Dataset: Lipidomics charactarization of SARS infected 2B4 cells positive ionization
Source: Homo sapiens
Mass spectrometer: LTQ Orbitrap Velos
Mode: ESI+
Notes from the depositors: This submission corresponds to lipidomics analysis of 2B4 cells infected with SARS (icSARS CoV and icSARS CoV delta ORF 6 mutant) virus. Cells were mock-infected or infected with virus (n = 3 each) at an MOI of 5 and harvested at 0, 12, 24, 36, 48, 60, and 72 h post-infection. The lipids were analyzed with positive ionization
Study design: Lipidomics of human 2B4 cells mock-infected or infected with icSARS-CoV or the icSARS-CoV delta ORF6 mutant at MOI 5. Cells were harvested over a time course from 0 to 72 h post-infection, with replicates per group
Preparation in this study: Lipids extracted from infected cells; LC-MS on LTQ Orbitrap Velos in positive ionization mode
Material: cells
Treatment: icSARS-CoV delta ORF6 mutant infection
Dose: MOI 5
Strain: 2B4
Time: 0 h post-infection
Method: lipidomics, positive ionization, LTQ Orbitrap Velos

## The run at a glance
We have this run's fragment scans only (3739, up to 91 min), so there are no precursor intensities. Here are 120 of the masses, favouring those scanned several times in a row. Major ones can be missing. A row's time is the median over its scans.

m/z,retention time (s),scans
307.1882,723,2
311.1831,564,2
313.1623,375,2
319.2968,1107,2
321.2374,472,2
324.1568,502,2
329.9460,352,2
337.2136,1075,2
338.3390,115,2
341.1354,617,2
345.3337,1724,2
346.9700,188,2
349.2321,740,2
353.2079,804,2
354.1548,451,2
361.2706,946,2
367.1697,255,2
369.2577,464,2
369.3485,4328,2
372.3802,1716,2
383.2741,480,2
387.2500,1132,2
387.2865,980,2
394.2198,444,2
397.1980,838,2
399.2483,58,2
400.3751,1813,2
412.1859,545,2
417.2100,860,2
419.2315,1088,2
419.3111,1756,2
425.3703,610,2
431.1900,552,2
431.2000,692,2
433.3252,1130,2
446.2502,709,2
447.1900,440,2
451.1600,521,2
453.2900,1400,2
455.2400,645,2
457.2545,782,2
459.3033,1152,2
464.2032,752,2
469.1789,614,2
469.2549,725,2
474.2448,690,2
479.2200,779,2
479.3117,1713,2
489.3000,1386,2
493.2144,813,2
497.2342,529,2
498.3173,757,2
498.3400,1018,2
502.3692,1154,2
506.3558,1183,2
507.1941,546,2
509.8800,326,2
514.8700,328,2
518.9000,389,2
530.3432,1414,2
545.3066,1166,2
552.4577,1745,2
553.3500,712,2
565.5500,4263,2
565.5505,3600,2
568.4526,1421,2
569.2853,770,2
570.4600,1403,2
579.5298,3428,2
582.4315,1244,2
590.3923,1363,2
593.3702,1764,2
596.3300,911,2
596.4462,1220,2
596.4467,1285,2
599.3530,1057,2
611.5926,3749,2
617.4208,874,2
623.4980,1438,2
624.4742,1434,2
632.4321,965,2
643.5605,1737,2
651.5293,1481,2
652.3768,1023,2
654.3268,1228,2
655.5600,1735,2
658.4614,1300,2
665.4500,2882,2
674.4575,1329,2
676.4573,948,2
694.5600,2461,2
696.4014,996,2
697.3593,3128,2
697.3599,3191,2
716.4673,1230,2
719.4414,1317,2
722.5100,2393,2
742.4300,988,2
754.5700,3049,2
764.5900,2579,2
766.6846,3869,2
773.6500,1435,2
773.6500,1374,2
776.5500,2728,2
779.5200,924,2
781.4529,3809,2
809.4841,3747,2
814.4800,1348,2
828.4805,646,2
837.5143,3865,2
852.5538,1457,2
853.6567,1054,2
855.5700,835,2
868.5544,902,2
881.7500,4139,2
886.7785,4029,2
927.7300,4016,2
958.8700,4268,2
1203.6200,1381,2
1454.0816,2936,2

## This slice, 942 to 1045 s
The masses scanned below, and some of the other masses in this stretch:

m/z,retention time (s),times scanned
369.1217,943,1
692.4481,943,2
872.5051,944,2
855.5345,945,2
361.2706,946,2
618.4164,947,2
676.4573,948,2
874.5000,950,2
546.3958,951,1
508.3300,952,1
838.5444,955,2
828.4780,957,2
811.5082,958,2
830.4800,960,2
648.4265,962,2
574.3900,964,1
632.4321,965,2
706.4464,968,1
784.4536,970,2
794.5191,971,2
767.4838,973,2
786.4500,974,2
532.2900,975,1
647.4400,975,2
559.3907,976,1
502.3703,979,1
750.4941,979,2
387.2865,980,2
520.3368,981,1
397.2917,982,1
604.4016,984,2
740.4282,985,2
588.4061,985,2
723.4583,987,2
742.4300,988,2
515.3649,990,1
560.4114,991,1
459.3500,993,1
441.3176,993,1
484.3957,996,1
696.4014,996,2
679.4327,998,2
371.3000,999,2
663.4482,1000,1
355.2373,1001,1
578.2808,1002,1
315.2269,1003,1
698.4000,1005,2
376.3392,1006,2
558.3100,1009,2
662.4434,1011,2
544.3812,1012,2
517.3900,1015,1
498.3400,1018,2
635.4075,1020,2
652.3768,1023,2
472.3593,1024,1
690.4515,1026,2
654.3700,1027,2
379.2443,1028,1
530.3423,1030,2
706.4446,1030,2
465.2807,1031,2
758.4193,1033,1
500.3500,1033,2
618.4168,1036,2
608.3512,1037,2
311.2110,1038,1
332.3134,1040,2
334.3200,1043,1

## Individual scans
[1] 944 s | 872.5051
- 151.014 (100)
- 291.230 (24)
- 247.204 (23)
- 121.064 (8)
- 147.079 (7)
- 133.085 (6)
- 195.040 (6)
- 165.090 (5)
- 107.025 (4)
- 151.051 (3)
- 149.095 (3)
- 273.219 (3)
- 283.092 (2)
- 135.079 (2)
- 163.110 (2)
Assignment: Tentative composition C48H74NO13+. A better scan would help confirm this. Much of the strong signal is not assigned to this ion.

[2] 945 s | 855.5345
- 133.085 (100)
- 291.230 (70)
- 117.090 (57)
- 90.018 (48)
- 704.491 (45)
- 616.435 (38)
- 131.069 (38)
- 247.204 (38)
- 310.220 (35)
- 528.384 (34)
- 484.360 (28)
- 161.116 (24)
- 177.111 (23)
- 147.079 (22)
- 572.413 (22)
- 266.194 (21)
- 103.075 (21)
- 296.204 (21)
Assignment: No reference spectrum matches. No confident formula. Fragments with one fitting formula: 161.116 C8H17O3+, 133.085 C6H13O3+, 131.069 C6H11O3+, 117.090 C6H13O2+, 103.075 C5H11O2+. Often a marker: 133.085 (polyethylene glycol unit); isomers are possible.

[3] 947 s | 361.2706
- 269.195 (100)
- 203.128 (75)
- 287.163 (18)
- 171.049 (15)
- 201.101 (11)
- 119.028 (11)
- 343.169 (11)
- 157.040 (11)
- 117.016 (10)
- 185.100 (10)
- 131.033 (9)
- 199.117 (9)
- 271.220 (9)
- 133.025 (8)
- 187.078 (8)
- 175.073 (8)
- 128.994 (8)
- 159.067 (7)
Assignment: The ion is C23H37O3+. A better scan would help confirm this. Much of the strong signal is not assigned to this ion.

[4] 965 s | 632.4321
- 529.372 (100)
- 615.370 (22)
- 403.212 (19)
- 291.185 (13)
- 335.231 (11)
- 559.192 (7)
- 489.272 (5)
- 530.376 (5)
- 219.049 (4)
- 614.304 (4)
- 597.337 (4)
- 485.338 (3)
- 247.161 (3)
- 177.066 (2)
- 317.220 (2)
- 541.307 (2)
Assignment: Tentative composition C33H62NO10+. A better scan would help confirm this.
Fragment ions: m/z 529.372 C32H51NO5+•; m/z 219.049 C8H11O7+

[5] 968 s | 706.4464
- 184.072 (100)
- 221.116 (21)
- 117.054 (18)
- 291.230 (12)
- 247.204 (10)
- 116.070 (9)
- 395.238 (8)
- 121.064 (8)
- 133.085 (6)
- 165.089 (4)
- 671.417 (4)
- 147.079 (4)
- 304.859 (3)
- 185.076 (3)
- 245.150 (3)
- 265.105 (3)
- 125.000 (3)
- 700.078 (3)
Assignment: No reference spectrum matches. No confident formula. Fragments with one fitting formula: 133.085 C6H13O3+, 121.064 C8H9O+, 117.054 C5H9O3+, 116.070 C5H10NO2+.

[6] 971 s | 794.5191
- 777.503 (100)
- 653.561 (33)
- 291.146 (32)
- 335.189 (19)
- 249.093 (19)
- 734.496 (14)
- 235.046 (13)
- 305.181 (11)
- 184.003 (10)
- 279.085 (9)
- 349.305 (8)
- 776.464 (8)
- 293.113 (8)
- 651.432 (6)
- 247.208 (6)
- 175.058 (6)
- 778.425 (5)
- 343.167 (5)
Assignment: The ion is C40H76NO14+. A better scan would help confirm this.

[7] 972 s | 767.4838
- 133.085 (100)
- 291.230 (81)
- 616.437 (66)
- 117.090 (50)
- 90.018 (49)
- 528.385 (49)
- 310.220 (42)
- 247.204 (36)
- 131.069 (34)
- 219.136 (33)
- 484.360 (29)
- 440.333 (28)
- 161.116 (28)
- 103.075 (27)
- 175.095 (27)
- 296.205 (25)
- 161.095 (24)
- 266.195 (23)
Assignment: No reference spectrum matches. No confident formula. Fragments with one fitting formula: 161.116 C8H17O3+, 133.085 C6H13O3+, 131.069 C6H11O3+, 117.090 C6H13O2+, 103.075 C5H11O2+. Often a marker: 133.085 (polyethylene glycol unit); isomers are possible.

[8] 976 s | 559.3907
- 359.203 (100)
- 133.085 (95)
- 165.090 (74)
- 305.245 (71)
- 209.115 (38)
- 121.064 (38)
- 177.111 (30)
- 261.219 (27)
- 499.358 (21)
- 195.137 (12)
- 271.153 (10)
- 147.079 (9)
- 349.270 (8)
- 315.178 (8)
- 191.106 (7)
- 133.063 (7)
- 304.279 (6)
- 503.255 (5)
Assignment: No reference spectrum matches. No confident formula. Fragments with one fitting formula: 133.085 C6H13O3+, 121.064 C8H9O+. Often a marker: 133.085 (polyethylene glycol unit); isomers are possible.

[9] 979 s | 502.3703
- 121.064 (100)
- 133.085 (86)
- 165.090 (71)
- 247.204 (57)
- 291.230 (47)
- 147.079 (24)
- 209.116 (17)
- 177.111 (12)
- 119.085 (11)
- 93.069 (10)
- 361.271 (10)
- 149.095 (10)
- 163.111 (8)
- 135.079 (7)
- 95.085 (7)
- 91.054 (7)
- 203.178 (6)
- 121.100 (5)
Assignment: [M+NH4]+ of C27H48O7; a weak lead is CCCCCCCCCc1ccc(OCCOCCOCCOCCOCCOCCO)cc1 or something close to it. Class: Benzene and substituted derivatives.
Fragment ions: m/z 247.204 C17H27O+; m/z 209.116 C12H17O3+; m/z 203.178 C15H23+; m/z 165.090 C10H13O2+; m/z 163.111 C11H15O+; m/z 149.095 C10H13O+; m/z 147.079 C10H11O+; m/z 135.079 C9H11O+; m/z 121.100 C9H13+; m/z 121.064 C8H9O+; m/z 119.085 C9H11+; m/z 95.085 C7H11+; m/z 93.069 C7H9+; m/z 91.054 C7H7+
Ranked candidates for C27H48O7 [M+NH4]+: CCCCCCCCCc1ccc(OCCOCCOCCOCCOCCOCCO)cc1: 0.37; CCCCCCC(C)(C)c1ccc(OCCOCCOCCOCCOCCOCCO)cc1: 0.29; CCC(C)CCC(CC)c1ccc(OCCOCCOCCOCCOCCOCCO)cc1: 0.04; not listed: 0.30

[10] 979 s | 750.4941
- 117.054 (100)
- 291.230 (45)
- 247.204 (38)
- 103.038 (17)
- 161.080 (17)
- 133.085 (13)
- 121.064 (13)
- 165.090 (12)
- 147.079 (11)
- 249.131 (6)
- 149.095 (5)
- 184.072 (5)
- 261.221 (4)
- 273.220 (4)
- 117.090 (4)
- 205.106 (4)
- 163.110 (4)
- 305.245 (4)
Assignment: [M+NH4]+ of C38H68O13, probably CCCCCCCCCc1ccc(OCCOCCOCCOCCOCCOCCOCCOCCOCCOCCOCC(=O)OC)cc1.
Fragment ions: m/z 291.230 C19H31O2+ (piece *CCOCCOc1ccc(CCCCCCCCC)cc1); m/z 249.131 C11H21O6+ (piece *CCOCCOCCOCCOCC(=O)OC); m/z 247.204 C17H27O+ (piece *CCOc1ccc(CCCCCCCCC)cc1); m/z 165.090 C10H13O2+; m/z 161.080 C7H13O4+ (piece *CCOCCOCC(=O)OC); m/z 149.095 C10H13O+; m/z 147.079 C10H11O+; m/z 133.085 C6H13O3+; m/z 121.064 C8H9O+; m/z 117.054 C5H9O3+ (piece *CCOCC(=O)OC); m/z 103.038 C4H7O3+ (piece *COCC(=O)OC)
Ranked candidates for C38H68O13 [M+NH4]+: CCCCCCCCCc1ccc(OCCOCCOCCOCCOCCOCCOCCOCCOCCOCCOCC(=O)OC)cc1: 0.72; CCCCCCCCCc1ccc(OCCOCCOCCOCCOCCOCCOCCOCCOCCOCCOCCC(=O)O)cc1: 0.05; not listed: 0.23

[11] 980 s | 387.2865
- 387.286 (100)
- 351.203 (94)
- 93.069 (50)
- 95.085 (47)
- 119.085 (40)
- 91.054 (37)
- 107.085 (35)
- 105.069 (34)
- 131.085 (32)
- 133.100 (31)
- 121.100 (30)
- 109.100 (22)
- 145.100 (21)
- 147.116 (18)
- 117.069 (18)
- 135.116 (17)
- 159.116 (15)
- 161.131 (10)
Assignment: The ion is C25H39O3+.
Fragment ions: m/z 387.286 precursor; m/z 161.131 C12H17+; m/z 159.116 C12H15+; m/z 147.116 C11H15+; m/z 145.100 C11H13+; m/z 135.116 C10H15+; m/z 133.100 C10H13+; m/z 131.085 C10H11+; m/z 121.100 C9H13+; m/z 119.085 C9H11+; m/z 117.069 C9H9+; m/z 109.100 C8H13+; m/z 107.085 C8H11+; m/z 105.069 C8H9+; m/z 95.085 C7H11+; m/z 93.069 C7H9+; m/z 91.054 C7H7+

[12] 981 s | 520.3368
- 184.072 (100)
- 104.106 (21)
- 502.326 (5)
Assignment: Ion C26H51NO7P+, likely [M+H]+ of C26H50NO7P; structure open.
Fragment ions: m/z 502.326 C26H49NO6P+; m/z 184.072 C5H15NO4P+; m/z 104.106 C5H14NO+

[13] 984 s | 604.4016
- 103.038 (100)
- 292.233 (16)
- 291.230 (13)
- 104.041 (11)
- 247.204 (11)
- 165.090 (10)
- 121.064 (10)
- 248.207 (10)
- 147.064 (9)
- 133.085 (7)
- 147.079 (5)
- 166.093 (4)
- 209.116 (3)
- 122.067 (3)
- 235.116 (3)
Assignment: Tentative composition C31H58NO10+. This spectrum alone may not be enough to confirm it.
Fragment ions: m/z 291.230 C19H31O2+; m/z 247.204 C17H27O+; m/z 165.090 C10H13O2+; m/z 147.079 C10H11O+; m/z 147.064 C6H11O4+; m/z 133.085 C6H13O3+; m/z 121.064 C8H9O+; m/z 103.038 C4H7O3+
Ranked candidates for C31H54O10 [M+NH4]+: CCCCCCCCCc1ccc(OCCOCCOCCOCCOCCOCCOCCOCC(=O)O)cc1: 0.27; CCC(C)CCC(CC)c1ccc(OCCOCCOCCOCCOCCOCCOCCOCC(=O)O)cc1: 0.04; not listed: 0.69

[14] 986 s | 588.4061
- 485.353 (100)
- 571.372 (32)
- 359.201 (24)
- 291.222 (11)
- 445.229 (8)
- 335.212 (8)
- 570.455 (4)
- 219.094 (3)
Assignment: Tentative composition C31H58NO9+. A better scan would help confirm this.

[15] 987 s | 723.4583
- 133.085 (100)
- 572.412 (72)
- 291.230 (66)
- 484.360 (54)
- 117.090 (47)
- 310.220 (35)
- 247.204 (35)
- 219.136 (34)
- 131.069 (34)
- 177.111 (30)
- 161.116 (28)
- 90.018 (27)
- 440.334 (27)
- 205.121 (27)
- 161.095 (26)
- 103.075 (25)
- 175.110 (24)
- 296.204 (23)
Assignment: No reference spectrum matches. Candidate ion formulas, none certain: C35H67N2O13+, score 0.27. Fragments with one fitting formula: 161.116 C8H17O3+, 133.085 C6H13O3+, 131.069 C6H11O3+, 117.090 C6H13O2+, 103.075 C5H11O2+. Often a marker: 133.085 (polyethylene glycol unit); isomers are possible.

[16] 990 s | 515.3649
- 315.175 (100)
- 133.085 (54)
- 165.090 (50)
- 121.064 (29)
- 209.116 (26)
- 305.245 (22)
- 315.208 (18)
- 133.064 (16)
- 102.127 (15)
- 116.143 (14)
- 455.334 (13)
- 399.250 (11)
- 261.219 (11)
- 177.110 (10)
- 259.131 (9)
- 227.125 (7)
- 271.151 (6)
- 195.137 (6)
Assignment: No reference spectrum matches. No confident formula. Fragments with one fitting formula: 133.085 C6H13O3+, 121.064 C8H9O+, 116.143 C7H18N+, 102.127 C6H16N+. Often a marker: 133.085 (polyethylene glycol unit); isomers are possible.

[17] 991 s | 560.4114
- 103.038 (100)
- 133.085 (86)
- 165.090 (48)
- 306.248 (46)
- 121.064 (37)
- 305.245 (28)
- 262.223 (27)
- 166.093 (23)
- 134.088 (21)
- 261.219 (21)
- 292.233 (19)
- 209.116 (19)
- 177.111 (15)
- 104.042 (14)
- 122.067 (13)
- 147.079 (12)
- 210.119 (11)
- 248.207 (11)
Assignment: Tentative composition C30H58NO8+.
Fragment ions: m/z 305.245 C20H33O2+; m/z 261.219 C18H29O+; m/z 209.116 C12H17O3+; m/z 165.090 C10H13O2+; m/z 147.079 C10H11O+; m/z 121.064 C8H9O+; m/z 103.038 C4H7O3+
Ranked candidates for C30H54O8 [M+NH4]+: CCCCCCCCCCc1ccc(OCCOCCOCCOCCOCCOCCOCCO)cc1 (in silico): 0.07; CCCCCCCC(C)(C)c1ccc(OCCOCCOCCOCCOCCOCCOCCO)cc1 (in silico): 0.03; not listed: 0.90

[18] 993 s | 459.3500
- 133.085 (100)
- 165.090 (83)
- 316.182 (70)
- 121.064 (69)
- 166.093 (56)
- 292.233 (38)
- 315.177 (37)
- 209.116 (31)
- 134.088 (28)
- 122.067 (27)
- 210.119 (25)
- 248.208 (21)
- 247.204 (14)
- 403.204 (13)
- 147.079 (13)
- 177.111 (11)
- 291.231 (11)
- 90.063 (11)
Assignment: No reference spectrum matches. No confident formula. Fragments with one fitting formula: 133.085 C6H13O3+, 121.064 C8H9O+. Often a marker: 133.085 (polyethylene glycol unit); isomers are possible.

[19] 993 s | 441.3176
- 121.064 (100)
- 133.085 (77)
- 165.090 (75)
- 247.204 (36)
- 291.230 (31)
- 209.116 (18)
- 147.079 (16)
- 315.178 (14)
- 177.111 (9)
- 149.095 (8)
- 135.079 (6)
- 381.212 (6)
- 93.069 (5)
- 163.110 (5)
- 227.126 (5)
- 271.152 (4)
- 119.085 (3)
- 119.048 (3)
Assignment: [M+H]+ of C25H44O6; a weak lead is CCCCCCCCCc1ccc(OCCOCCOCCOCCOCCO)cc1 or something close to it.
Fragment ions: m/z 315.178 C16H27O6+; m/z 291.230 C19H31O2+; m/z 247.204 C17H27O+; m/z 227.126 C12H19O4+; m/z 209.116 C12H17O3+; m/z 165.090 C10H13O2+; m/z 163.110 C11H15O+; m/z 149.095 C10H13O+; m/z 147.079 C10H11O+; m/z 135.079 C9H11O+; m/z 121.064 C8H9O+; m/z 93.069 C7H9+
Ranked candidates for C25H44O6 [M+H]+: CCCCCCCCCc1ccc(OCCOCCOCCOCCOCCO)cc1: 0.11; CCCCCCC(C)(C)c1ccc(OCCOCCOCCOCCOCCO)cc1: 0.09; CCC(C)CCC(CC)c1ccc(OCCOCCOCCOCCOCCO)cc1: 0.04; not listed: 0.76

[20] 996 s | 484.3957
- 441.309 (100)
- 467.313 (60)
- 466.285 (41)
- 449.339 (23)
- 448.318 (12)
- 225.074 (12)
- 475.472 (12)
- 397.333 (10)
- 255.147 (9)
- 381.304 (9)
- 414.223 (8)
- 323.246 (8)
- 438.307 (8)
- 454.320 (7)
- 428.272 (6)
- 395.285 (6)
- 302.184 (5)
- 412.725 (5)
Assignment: Tentative composition C28H54NO5+. A better scan would help confirm this. Much of the strong signal is not assigned to this ion.

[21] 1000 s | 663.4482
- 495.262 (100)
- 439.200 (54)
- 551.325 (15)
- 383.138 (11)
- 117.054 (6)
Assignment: Likely Tris(2,4-di-tert-butylphenyl)phosphate, CC(C)(C)c1ccc(OP(=O)(Oc2ccc(C(C)(C)C)cc2C(C)(C)C)Oc2ccc(C(C)(C)C)cc2C(C)(C)C)c(C(C)(C)C)c1 or a close isomer (C42H63O4P, [M+H]+).
Fragment ions: m/z 551.325 C34H48O4P+; m/z 495.262 C30H40O4P+; m/z 439.200 C26H32O4P+; m/z 383.138 C22H24O4P+
Ranked candidates for C42H63O4P [M+H]+: Tris(2,4-di-tert-butylphenyl)phosphate, CC(C)(C)c1ccc(OP(=O)(Oc2ccc(C(C)(C)C)cc2C(C)(C)C)Oc2ccc(C(C)(C)C)cc2C(C)(C)C)c(C(C)(C)C)c1: 0.43; tris(3,5-ditert-butylphenyl) phosphate, CC(C)(C)c1cc(OP(=O)(Oc2cc(C(C)(C)C)cc(C(C)(C)C)c2)Oc2cc(C(C)(C)C)cc(C(C)(C)C)c2)cc(C(C)(C)C)c1: 0.03; not listed: 0.54

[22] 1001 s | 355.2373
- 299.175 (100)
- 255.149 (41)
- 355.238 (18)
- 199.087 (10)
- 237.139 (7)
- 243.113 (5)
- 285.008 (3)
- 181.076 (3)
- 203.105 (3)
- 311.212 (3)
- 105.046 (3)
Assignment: Likely calcium adduct ion: CaC18H37NO3+.

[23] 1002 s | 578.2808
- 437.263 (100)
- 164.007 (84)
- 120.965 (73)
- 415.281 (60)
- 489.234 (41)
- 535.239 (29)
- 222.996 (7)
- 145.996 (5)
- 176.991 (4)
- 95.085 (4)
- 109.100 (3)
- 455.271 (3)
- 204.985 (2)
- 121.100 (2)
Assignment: Tentative composition C28H46NNaO8P+.
Fragment ions: m/z 535.239 C26H41NaO8P+; m/z 489.234 C25H39NaO6P+; m/z 437.263 C26H38NaO4+; m/z 415.281 C26H39O4+; m/z 222.996 C4H9NaO7P+; m/z 164.007 C2H8NNaO4P+; m/z 145.996 C2H6NNaO3P+

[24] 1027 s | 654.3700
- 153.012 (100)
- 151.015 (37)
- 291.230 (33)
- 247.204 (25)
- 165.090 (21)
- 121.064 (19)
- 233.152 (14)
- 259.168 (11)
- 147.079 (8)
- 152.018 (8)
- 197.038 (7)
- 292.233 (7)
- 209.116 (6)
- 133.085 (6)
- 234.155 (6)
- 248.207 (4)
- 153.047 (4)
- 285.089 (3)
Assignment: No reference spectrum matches. No confident formula. Fragments with one fitting formula: 133.085 C6H13O3+, 121.064 C8H9O+.

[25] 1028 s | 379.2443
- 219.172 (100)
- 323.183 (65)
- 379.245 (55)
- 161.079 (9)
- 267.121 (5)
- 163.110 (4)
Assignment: Tentative composition C22H35O5+.
Fragment ions: m/z 379.245 precursor; m/z 323.183 C18H27O5+; m/z 267.121 C14H19O5+; m/z 219.172 C15H23O+; m/z 163.110 C11H15O+; m/z 161.079 C7H13O4+

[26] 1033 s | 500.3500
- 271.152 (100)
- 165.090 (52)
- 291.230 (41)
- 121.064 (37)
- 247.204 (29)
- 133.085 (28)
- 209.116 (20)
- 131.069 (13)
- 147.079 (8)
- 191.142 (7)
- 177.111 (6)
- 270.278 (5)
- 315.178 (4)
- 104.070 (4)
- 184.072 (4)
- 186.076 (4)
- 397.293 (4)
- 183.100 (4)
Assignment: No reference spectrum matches. No confident formula. Fragments with one fitting formula: 133.085 C6H13O3+, 131.069 C6H11O3+, 121.064 C8H9O+. Often a marker: 133.085 (polyethylene glycol unit); isomers are possible.

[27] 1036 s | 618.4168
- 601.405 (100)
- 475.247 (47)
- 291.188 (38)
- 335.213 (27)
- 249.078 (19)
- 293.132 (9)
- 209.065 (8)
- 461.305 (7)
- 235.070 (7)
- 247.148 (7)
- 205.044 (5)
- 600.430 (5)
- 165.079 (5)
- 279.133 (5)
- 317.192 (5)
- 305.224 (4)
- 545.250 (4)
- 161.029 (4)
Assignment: Tentative composition C32H60NO10+. A better scan would help confirm this. Much of the strong signal is not assigned to this ion.

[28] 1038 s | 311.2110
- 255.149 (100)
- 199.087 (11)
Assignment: Ion C18H32O2P+, likely [M+H]+ of C18H31O2P; structure open.
Fragment ions: m/z 255.149 C14H24O2P+; m/z 199.087 C10H16O2P+
Ranked candidates for C18H31O2P [M+H]+: CC(C)(C)c1cc(C(C)(C)C)c(OPO)c(C(C)(C)C)c1 (in silico): 0.15; not listed: 0.85

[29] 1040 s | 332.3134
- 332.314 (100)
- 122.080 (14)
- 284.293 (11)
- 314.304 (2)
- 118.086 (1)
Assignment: Tentative composition C19H42NO3+.
Fragment ions: m/z 332.314 precursor; m/z 314.304 C19H40NO2+; m/z 284.293 C18H38NO+; m/z 122.080 C4H12NO3+; m/z 118.086 C5H12NO2+

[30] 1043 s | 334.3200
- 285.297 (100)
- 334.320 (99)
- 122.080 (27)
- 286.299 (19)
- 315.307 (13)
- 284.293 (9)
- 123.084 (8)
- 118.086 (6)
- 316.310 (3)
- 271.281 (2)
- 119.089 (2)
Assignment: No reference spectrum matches. No confident formula. Fragments with one fitting formula: 122.080 C4H12NO3+, 118.086 C5H12NO2+.

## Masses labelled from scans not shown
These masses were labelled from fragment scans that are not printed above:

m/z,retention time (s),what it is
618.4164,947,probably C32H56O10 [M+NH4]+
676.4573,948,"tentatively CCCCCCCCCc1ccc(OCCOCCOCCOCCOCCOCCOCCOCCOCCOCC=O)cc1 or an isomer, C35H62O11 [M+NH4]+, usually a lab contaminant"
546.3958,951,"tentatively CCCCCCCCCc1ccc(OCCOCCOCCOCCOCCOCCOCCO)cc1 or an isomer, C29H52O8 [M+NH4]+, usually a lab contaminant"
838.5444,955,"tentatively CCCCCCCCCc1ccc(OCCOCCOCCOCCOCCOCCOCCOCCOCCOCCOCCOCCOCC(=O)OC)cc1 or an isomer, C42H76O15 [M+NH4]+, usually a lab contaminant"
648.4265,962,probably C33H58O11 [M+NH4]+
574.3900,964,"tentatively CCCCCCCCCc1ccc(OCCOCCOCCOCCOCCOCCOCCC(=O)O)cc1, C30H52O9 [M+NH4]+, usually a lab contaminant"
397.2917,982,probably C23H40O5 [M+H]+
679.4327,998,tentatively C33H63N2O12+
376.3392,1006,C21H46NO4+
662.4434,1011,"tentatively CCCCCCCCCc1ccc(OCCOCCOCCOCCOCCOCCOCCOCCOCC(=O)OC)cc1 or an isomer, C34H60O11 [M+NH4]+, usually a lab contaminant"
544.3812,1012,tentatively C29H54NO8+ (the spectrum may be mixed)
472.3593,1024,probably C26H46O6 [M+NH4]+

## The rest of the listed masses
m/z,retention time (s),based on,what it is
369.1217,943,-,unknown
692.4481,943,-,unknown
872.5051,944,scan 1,"tentatively C48H74NO13+ (the spectrum may be mixed), in a PEG-type series, so probably a contaminant"
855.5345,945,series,"probably a PEG-type polymer or detergent, one of a series 44.026 Da apart in neutral mass"
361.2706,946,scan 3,probably C23H37O3+ (the spectrum may be mixed)
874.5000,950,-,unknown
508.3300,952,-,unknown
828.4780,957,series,"probably a PEG-type polymer or detergent, one of a series 44.026 Da apart in neutral mass"
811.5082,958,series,"probably a PEG-type polymer or detergent, one of a series 44.026 Da apart in neutral mass"
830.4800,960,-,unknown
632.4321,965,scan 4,tentatively C33H62NO10+
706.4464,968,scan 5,unknown
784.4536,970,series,"probably a PEG-type polymer or detergent, one of a series 44.026 Da apart in neutral mass"
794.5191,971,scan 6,probably C40H76NO14+
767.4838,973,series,"probably a PEG-type polymer or detergent, one of a series 44.026 Da apart in neutral mass"
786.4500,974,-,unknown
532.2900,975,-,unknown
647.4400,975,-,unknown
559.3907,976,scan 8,unknown
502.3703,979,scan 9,"tentatively CCCCCCCCCc1ccc(OCCOCCOCCOCCOCCOCCO)cc1 or an isomer, C27H48O7 [M+NH4]+, usually a lab contaminant"
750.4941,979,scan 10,"likely CCCCCCCCCc1ccc(OCCOCCOCCOCCOCCOCCOCCOCCOCCOCCOCC(=O)OC)cc1, C38H68O13 [M+NH4]+, usually a lab contaminant"
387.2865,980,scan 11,C25H39O3+
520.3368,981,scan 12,probably C26H50NO7P [M+H]+
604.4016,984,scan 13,tentatively C31H58NO10+
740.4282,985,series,"probably a PEG-type polymer or detergent, one of a series 44.026 Da apart in neutral mass"
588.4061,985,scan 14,tentatively C31H58NO9+
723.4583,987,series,"probably a PEG-type polymer or detergent, one of a series 44.026 Da apart in neutral mass"
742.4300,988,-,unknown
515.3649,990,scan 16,unknown
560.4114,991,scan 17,tentatively C30H58NO8+
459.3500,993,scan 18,unknown
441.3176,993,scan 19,"tentatively CCCCCCCCCc1ccc(OCCOCCOCCOCCOCCO)cc1 or an isomer, C25H44O6 [M+H]+, usually a lab contaminant"
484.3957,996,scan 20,tentatively C28H54NO5+ (the spectrum may be mixed)
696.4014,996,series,"probably a PEG-type polymer or detergent, one of a series 44.026 Da apart in neutral mass"
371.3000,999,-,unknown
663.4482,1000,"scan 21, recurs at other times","likely Tris(2,4-di-tert-butylphenyl)phosphate or an isomer, C42H63O4P [M+H]+, usually a lab contaminant (perhaps background, or a peak's tail)"
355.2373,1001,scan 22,probably a calcium adduct ion
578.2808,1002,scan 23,tentatively C28H46NNaO8P+
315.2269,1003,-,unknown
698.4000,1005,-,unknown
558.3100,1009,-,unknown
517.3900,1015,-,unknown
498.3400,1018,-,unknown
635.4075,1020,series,"probably a PEG-type polymer or detergent, one of a series 44.026 Da apart in neutral mass"
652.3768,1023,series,"probably a PEG-type polymer or detergent, one of a series 44.026 Da apart in neutral mass"
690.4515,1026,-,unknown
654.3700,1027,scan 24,unknown
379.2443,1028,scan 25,tentatively C22H35O5+
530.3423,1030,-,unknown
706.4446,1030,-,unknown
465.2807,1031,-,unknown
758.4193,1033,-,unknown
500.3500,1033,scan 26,unknown
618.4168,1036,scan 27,tentatively C32H60NO10+ (the spectrum may be mixed)
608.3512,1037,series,"probably a PEG-type polymer or detergent, one of a series 44.026 Da apart in neutral mass"
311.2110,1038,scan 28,probably C18H31O2P [M+H]+
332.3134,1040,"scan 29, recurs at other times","tentatively C19H42NO3+ (perhaps background, or a peak's tail)"
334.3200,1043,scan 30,unknown